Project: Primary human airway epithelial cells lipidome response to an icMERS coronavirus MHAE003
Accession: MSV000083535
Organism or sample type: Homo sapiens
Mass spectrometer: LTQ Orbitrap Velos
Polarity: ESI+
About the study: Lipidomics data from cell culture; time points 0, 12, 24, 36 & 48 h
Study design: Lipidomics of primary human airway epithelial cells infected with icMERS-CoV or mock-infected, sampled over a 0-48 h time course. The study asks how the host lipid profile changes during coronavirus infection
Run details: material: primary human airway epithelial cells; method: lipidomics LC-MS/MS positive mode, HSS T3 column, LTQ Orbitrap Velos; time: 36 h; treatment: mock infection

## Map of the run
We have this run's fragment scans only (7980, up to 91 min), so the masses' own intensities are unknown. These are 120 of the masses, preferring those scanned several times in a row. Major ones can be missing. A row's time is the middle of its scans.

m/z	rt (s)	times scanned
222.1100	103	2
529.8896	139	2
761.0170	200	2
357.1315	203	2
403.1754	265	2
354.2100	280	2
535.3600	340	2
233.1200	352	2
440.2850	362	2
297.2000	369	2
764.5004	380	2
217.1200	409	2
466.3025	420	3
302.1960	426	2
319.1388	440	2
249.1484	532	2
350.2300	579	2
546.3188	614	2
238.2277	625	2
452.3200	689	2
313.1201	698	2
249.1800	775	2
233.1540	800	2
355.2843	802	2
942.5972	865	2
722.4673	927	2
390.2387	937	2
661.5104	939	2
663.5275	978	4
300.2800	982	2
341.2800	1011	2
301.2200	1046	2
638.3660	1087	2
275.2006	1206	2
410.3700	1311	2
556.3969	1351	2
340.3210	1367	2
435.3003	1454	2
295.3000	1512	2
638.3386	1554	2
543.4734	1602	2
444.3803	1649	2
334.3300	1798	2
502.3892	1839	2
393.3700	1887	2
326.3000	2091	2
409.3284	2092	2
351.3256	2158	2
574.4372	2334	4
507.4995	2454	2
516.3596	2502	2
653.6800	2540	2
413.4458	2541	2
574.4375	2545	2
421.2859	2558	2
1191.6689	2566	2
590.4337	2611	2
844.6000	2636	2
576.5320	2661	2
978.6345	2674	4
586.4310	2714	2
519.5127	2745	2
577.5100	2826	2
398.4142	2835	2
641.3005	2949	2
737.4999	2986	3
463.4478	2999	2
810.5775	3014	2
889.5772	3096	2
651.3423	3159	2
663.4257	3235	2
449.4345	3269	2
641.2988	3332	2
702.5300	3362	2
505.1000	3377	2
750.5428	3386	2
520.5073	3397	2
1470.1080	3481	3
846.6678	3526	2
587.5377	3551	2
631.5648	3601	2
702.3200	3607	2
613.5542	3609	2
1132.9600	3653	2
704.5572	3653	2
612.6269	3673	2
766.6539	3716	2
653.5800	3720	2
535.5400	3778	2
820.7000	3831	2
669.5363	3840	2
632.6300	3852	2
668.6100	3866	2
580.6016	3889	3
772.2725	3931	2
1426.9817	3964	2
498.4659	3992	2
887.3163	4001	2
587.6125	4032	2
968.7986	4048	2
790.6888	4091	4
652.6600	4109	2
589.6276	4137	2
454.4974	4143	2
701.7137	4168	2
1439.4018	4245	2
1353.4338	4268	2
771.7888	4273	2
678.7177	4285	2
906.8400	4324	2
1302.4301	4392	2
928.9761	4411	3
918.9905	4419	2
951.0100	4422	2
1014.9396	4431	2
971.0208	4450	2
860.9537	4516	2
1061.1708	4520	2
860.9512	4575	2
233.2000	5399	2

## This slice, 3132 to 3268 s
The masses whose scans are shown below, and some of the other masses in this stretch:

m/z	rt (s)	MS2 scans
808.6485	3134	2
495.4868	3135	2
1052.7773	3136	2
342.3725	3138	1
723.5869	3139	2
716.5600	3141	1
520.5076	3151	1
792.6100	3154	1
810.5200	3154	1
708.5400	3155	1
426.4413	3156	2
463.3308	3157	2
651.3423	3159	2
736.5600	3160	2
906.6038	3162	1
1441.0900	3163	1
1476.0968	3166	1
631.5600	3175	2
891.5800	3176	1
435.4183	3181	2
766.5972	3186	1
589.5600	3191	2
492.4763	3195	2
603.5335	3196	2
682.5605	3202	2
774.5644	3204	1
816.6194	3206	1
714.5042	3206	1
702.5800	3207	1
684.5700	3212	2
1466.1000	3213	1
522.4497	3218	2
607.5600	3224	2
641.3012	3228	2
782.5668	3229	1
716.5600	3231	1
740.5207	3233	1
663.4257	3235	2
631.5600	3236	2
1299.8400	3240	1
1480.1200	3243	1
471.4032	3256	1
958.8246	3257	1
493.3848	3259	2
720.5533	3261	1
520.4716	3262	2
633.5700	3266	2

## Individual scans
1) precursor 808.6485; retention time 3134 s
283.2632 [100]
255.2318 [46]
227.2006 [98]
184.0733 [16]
Likely CCCCCCCCCCCCCCCC(=O)OCCOCCOCCOCCOCCOCCOCCOCCOC(=O)CCCCCCCCCCC or a close isomer (C44H86O11, [M+NH4]+). Confidence 0.79.
Assigned peaks: 227.2006 C14H27O2+ | 255.2318 C16H31O2+ | 283.2632 C18H35O2+

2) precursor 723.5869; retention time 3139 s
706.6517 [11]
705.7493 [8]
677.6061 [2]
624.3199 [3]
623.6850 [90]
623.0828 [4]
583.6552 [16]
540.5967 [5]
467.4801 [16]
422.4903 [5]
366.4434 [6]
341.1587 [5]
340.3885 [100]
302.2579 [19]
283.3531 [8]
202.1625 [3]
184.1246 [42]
Tentative composition C42H79N2O7+. A better scan would help confirm this. Some main peaks are unassigned, so the spectrum may be mixed.

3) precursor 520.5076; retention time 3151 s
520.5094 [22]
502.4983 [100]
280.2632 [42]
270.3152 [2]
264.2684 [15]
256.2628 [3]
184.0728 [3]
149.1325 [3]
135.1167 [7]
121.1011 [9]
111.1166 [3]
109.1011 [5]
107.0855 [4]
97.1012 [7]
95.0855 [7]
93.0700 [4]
Probably Cer 34:1;O2, C34H67NO3, as [M+H-H2O]+. Confidence 0.76.
Assigned peaks: 95.0855 C7H11+ | 97.1012 C7H13+ | 109.1011 C8H13+ | 121.1011 C9H13+ | 135.1167 C10H15+ | 264.2684 C18H34N+ | 280.2632 C18H34NO+ | 502.4983 C34H64NO+ (loss of H2O) | 520.5094 C34H66NO2+ (precursor)

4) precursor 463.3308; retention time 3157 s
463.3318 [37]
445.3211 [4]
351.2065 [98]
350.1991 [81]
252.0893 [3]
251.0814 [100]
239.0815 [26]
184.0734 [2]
[M+H]+ of C30H42N2O2; a weak lead is 1,4-bis(octylamino)anthracene-9,10-dione, CCCCCCCCNc1ccc(NCCCCCCCC)c2c1C(=O)c1ccccc1C2=O or something close to it. Confidence 0.53.
Chance of each structure for C30H42N2O2 [M+H]+: 1,4-bis(octylamino)anthracene-9,10-dione, CCCCCCCCNc1ccc(NCCCCCCCC)c2c1C(=O)c1ccccc1C2=O, p=26% | 1,4-bis(2-ethylhexylamino)anthracene-9,10-dione, CCCCC(CC)CNc1ccc(NCC(CC)CCCC)c2c1C(=O)c1ccccc1C2=O, p=26% | none of these, p=48%
Assigned peaks: 239.0815 C14H11N2O2+ | 251.0814 C15H11N2O2+ | 350.1991 C22H26N2O2+• | 351.2065 C22H27N2O2+ | 463.3318 C30H43N2O2+ (precursor)

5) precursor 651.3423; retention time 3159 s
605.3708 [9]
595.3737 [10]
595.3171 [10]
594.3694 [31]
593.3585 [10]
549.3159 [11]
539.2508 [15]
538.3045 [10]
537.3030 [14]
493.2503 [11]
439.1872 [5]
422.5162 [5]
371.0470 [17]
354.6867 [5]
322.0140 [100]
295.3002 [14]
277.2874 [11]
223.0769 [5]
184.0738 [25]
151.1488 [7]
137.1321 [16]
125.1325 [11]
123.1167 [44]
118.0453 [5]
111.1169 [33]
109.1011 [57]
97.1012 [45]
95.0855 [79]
Low-mass fragments fit 151.1488 C11H19+, 137.1321 C10H17+, 125.1325 C9H17+, 123.1167 C9H15+, 111.1169 C8H15+, 109.1011 C8H13+, 97.1012 C7H13+, 95.0855 C7H11+. No formula scored well. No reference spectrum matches.

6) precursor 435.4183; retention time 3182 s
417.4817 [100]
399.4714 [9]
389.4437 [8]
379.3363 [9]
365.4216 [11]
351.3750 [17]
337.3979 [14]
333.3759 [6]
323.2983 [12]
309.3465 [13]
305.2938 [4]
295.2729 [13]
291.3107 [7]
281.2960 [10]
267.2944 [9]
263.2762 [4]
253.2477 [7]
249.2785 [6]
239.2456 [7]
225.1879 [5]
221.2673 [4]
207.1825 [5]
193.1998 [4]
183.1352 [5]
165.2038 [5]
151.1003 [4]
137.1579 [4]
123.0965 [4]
Composition C29H55O2+; not identified further. A better scan would help confirm this. Some main peaks are unassigned, so the spectrum may be mixed.

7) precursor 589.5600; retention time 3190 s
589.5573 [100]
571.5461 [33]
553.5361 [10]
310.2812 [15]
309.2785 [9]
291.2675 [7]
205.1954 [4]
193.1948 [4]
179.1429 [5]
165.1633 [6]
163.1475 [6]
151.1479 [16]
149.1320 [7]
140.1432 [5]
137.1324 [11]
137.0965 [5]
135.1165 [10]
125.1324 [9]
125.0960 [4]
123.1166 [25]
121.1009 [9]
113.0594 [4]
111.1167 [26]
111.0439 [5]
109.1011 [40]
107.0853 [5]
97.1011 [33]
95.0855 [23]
Low-mass fragments fit 165.1633 C12H21+, 163.1475 C12H19+, 151.1479 C11H19+, 149.1320 C11H17+, 140.1432 C9H18N+, 137.1324 C10H17+, 137.0965 C9H13O+, 135.1165 C10H15+, 125.1324 C9H17+, 123.1166 C9H15+, 121.1009 C9H13+, 111.1167 C8H15+, 109.1011 C8H13+, 107.0853 C8H11+, 97.1011 C7H13+, 95.0855 C7H11+. No formula scored well. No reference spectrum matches.

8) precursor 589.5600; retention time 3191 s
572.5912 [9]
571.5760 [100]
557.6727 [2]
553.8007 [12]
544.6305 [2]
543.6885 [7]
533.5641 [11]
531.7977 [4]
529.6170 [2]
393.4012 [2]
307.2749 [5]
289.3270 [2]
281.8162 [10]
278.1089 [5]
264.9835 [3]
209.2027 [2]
Reads as inorganic or metal-containing ion. Confidence 0.65.

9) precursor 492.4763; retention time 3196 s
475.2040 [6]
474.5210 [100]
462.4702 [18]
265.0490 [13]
Composition C32H62NO2+; not identified further. A better scan would help confirm this. Some main peaks are unassigned, so the spectrum may be mixed.

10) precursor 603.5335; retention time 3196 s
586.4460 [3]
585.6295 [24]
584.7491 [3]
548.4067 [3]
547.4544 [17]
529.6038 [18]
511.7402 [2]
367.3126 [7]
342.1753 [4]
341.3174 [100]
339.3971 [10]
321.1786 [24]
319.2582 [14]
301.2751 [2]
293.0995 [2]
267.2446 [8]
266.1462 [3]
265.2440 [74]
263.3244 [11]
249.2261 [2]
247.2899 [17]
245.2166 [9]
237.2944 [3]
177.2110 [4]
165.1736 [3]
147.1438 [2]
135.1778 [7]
Tentative composition C39H71O4+.

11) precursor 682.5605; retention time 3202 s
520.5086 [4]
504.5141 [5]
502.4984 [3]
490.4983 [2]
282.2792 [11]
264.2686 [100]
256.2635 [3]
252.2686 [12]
Tentatively the lipid HexCer 34:1;O2 (C40H77NO8, [M+H-H2O]+). Confidence 0.60.
Assigned peaks: 252.2686 C17H34N+ | 264.2686 C18H34N+ | 282.2792 C18H36NO+ | 504.5141 C34H66NO+

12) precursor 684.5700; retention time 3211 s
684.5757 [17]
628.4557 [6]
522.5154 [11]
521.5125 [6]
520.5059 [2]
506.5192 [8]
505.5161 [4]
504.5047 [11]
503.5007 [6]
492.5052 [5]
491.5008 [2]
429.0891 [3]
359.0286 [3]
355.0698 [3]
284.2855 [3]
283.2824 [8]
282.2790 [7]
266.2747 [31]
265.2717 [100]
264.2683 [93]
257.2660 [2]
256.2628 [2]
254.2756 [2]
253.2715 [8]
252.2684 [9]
Precursor loses C6H10O5 to 522.5154, C6H12O6 to 504.5047. No formula scored well. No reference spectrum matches.

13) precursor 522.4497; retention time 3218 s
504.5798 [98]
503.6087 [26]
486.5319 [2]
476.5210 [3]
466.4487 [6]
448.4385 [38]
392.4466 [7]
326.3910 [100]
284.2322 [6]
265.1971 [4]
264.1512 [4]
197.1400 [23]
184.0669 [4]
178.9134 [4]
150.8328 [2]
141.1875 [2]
Composition C32H60NO4+; not identified further. A better scan would help confirm this.

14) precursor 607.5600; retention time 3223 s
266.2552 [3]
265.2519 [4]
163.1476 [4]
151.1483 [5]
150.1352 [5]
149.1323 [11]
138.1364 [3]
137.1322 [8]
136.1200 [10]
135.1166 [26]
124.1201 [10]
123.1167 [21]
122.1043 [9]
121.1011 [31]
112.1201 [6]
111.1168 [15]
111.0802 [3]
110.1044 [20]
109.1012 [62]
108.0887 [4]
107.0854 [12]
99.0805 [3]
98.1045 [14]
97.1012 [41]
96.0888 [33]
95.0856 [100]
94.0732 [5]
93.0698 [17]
Low-mass fragments fit 151.1483 C11H19+, 149.1323 C11H17+, 137.1322 C10H17+, 135.1166 C10H15+, 123.1167 C9H15+, 121.1011 C9H13+, 111.1168 C8H15+, 109.1012 C8H13+, 107.0854 C8H11+, 97.1012 C7H13+, 95.0856 C7H11+, 93.0698 C7H9+. No formula scored well. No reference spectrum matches.

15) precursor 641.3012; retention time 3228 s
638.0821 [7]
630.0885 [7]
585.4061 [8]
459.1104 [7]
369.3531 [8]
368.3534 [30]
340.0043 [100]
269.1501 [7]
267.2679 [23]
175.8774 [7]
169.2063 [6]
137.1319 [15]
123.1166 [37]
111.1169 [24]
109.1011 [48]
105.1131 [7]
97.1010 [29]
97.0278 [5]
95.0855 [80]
Low-mass fragments fit 137.1319 C10H17+, 123.1166 C9H15+, 111.1169 C8H15+, 109.1011 C8H13+, 105.1131 C3H13N4+, 97.1010 C7H13+, 95.0855 C7H11+. No formula scored well. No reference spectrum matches.

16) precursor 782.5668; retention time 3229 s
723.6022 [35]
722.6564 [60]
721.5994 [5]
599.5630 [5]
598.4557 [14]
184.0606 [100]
Probably PC 36:4, C44H80NO8P, as [M+H]+. Confidence 0.82.
Assigned peaks: 184.0606 C8H10NO4+

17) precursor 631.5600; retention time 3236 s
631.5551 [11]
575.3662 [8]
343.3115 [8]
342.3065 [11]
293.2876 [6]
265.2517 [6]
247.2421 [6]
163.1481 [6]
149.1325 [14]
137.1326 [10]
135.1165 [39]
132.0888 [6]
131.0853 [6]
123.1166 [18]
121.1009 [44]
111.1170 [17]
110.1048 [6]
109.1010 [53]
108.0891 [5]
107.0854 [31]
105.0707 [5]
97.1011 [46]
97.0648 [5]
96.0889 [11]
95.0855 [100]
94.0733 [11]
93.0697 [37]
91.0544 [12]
Candidate ion formulas, none certain: C36H75N2O6+, score 0.56; C40H75N2OS+, score 0.41. Top candidate: [M+NH4]+ of C36H71NO6. Assuming C36H75N2O6+: fragments: 343.3115 C23H39N2+, 265.2517 C18H33O+, 247.2421 C18H31+, 163.1481 C12H19+, 149.1325 C11H17+, 137.1326 C10H17+, 135.1165 C10H15+, 131.0853 C10H11+, 123.1166 C9H15+, 121.1009 C9H13+, 111.1170 C8H15+, 109.1010 C8H13+, 107.0854 C8H11+, 105.0707 C8H9+, 97.1011 C7H13+, 97.0648 C6H9O+, 95.0855 C7H11+, 93.0697 C7H9+, 91.0544 C7H7+. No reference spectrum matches.

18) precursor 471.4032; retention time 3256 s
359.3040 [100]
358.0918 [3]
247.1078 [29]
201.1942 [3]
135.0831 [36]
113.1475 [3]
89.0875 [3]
Tentative composition C28H55O5+. A better scan would help confirm this. Some main peaks are unassigned, so the spectrum may be mixed.

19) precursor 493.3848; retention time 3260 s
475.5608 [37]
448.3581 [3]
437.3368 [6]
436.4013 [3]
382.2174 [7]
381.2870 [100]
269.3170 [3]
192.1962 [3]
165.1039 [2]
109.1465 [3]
Composition C28H54NaO5+; not identified further. A better scan would help confirm this.

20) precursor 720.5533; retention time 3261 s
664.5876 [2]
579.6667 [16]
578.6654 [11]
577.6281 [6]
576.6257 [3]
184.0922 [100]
Tentative composition C39H79NO8P+. A better scan would help confirm this. Some main peaks are unassigned, so the spectrum may be mixed.

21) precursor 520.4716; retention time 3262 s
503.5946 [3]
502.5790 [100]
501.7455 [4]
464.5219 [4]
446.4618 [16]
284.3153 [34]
Composition C33H62NO3+; not identified further. A better scan would help confirm this. Some main peaks are unassigned, so the spectrum may be mixed.

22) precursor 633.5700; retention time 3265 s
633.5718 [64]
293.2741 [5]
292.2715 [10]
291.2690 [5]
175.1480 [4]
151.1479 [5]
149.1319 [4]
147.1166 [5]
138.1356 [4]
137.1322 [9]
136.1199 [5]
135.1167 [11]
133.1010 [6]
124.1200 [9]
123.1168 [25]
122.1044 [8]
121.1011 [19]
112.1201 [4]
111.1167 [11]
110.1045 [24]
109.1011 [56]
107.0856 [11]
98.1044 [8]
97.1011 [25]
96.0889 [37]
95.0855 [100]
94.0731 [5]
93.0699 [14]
Low-mass fragments fit 137.1322 C10H17+, 135.1167 C10H15+, 133.1010 C10H13+, 123.1168 C9H15+, 121.1011 C9H13+, 111.1167 C8H15+, 109.1011 C8H13+, 107.0856 C8H11+, 97.1011 C7H13+, 95.0855 C7H11+, 93.0699 C7H9+. No formula scored well. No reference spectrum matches.

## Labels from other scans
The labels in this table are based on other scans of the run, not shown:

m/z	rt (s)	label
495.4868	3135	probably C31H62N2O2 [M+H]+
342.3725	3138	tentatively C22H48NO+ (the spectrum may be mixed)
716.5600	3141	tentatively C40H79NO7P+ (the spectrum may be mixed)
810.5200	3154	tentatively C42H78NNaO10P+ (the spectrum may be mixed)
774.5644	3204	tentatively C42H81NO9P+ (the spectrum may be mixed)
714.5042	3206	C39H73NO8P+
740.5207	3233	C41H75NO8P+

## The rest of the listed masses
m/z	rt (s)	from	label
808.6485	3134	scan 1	likely CCCCCCCCCCCCCCCC(=O)OCCOCCOCCOCCOCCOCCOCCOCCOC(=O)CCCCCCCCCCC or an isomer, C44H86O11 [M+NH4]+, usually a lab contaminant
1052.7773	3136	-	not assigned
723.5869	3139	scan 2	tentatively C42H79N2O7+ (the spectrum may be mixed)
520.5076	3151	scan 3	likely Cer 34:1;O2, C34H67NO3 [M+H-H2O]+
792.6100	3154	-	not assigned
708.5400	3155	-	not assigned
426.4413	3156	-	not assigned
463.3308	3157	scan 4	tentatively 1,4-bis(octylamino)anthracene-9,10-dione or an isomer, C30H42N2O2 [M+H]+, usually a lab contaminant
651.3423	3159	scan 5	not assigned
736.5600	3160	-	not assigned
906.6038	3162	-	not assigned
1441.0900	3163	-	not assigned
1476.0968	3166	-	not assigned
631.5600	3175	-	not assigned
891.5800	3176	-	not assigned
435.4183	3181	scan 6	probably C29H55O2+ (the spectrum may be mixed)
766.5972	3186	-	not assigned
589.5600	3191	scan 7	not assigned
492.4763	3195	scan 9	probably C32H62NO2+ (the spectrum may be mixed)
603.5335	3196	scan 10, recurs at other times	tentatively C39H71O4+ (perhaps background, or a peak's tail)
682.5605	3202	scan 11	tentatively HexCer 34:1;O2, C40H77NO8 [M+H-H2O]+
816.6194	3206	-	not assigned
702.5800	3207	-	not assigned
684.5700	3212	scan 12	not assigned
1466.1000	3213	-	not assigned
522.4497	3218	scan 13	probably C32H60NO4+
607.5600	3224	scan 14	not assigned
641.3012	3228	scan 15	not assigned
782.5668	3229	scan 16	likely PC 36:4, C44H80NO8P [M+H]+
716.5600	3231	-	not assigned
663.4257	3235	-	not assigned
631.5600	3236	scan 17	not assigned
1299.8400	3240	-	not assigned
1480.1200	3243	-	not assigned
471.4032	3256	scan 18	tentatively C28H55O5+ (the spectrum may be mixed)
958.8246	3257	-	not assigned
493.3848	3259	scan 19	probably C28H54NaO5+
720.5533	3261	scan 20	tentatively C39H79NO8P+ (the spectrum may be mixed)
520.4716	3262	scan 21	probably C33H62NO3+ (the spectrum may be mixed)
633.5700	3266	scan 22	not assigned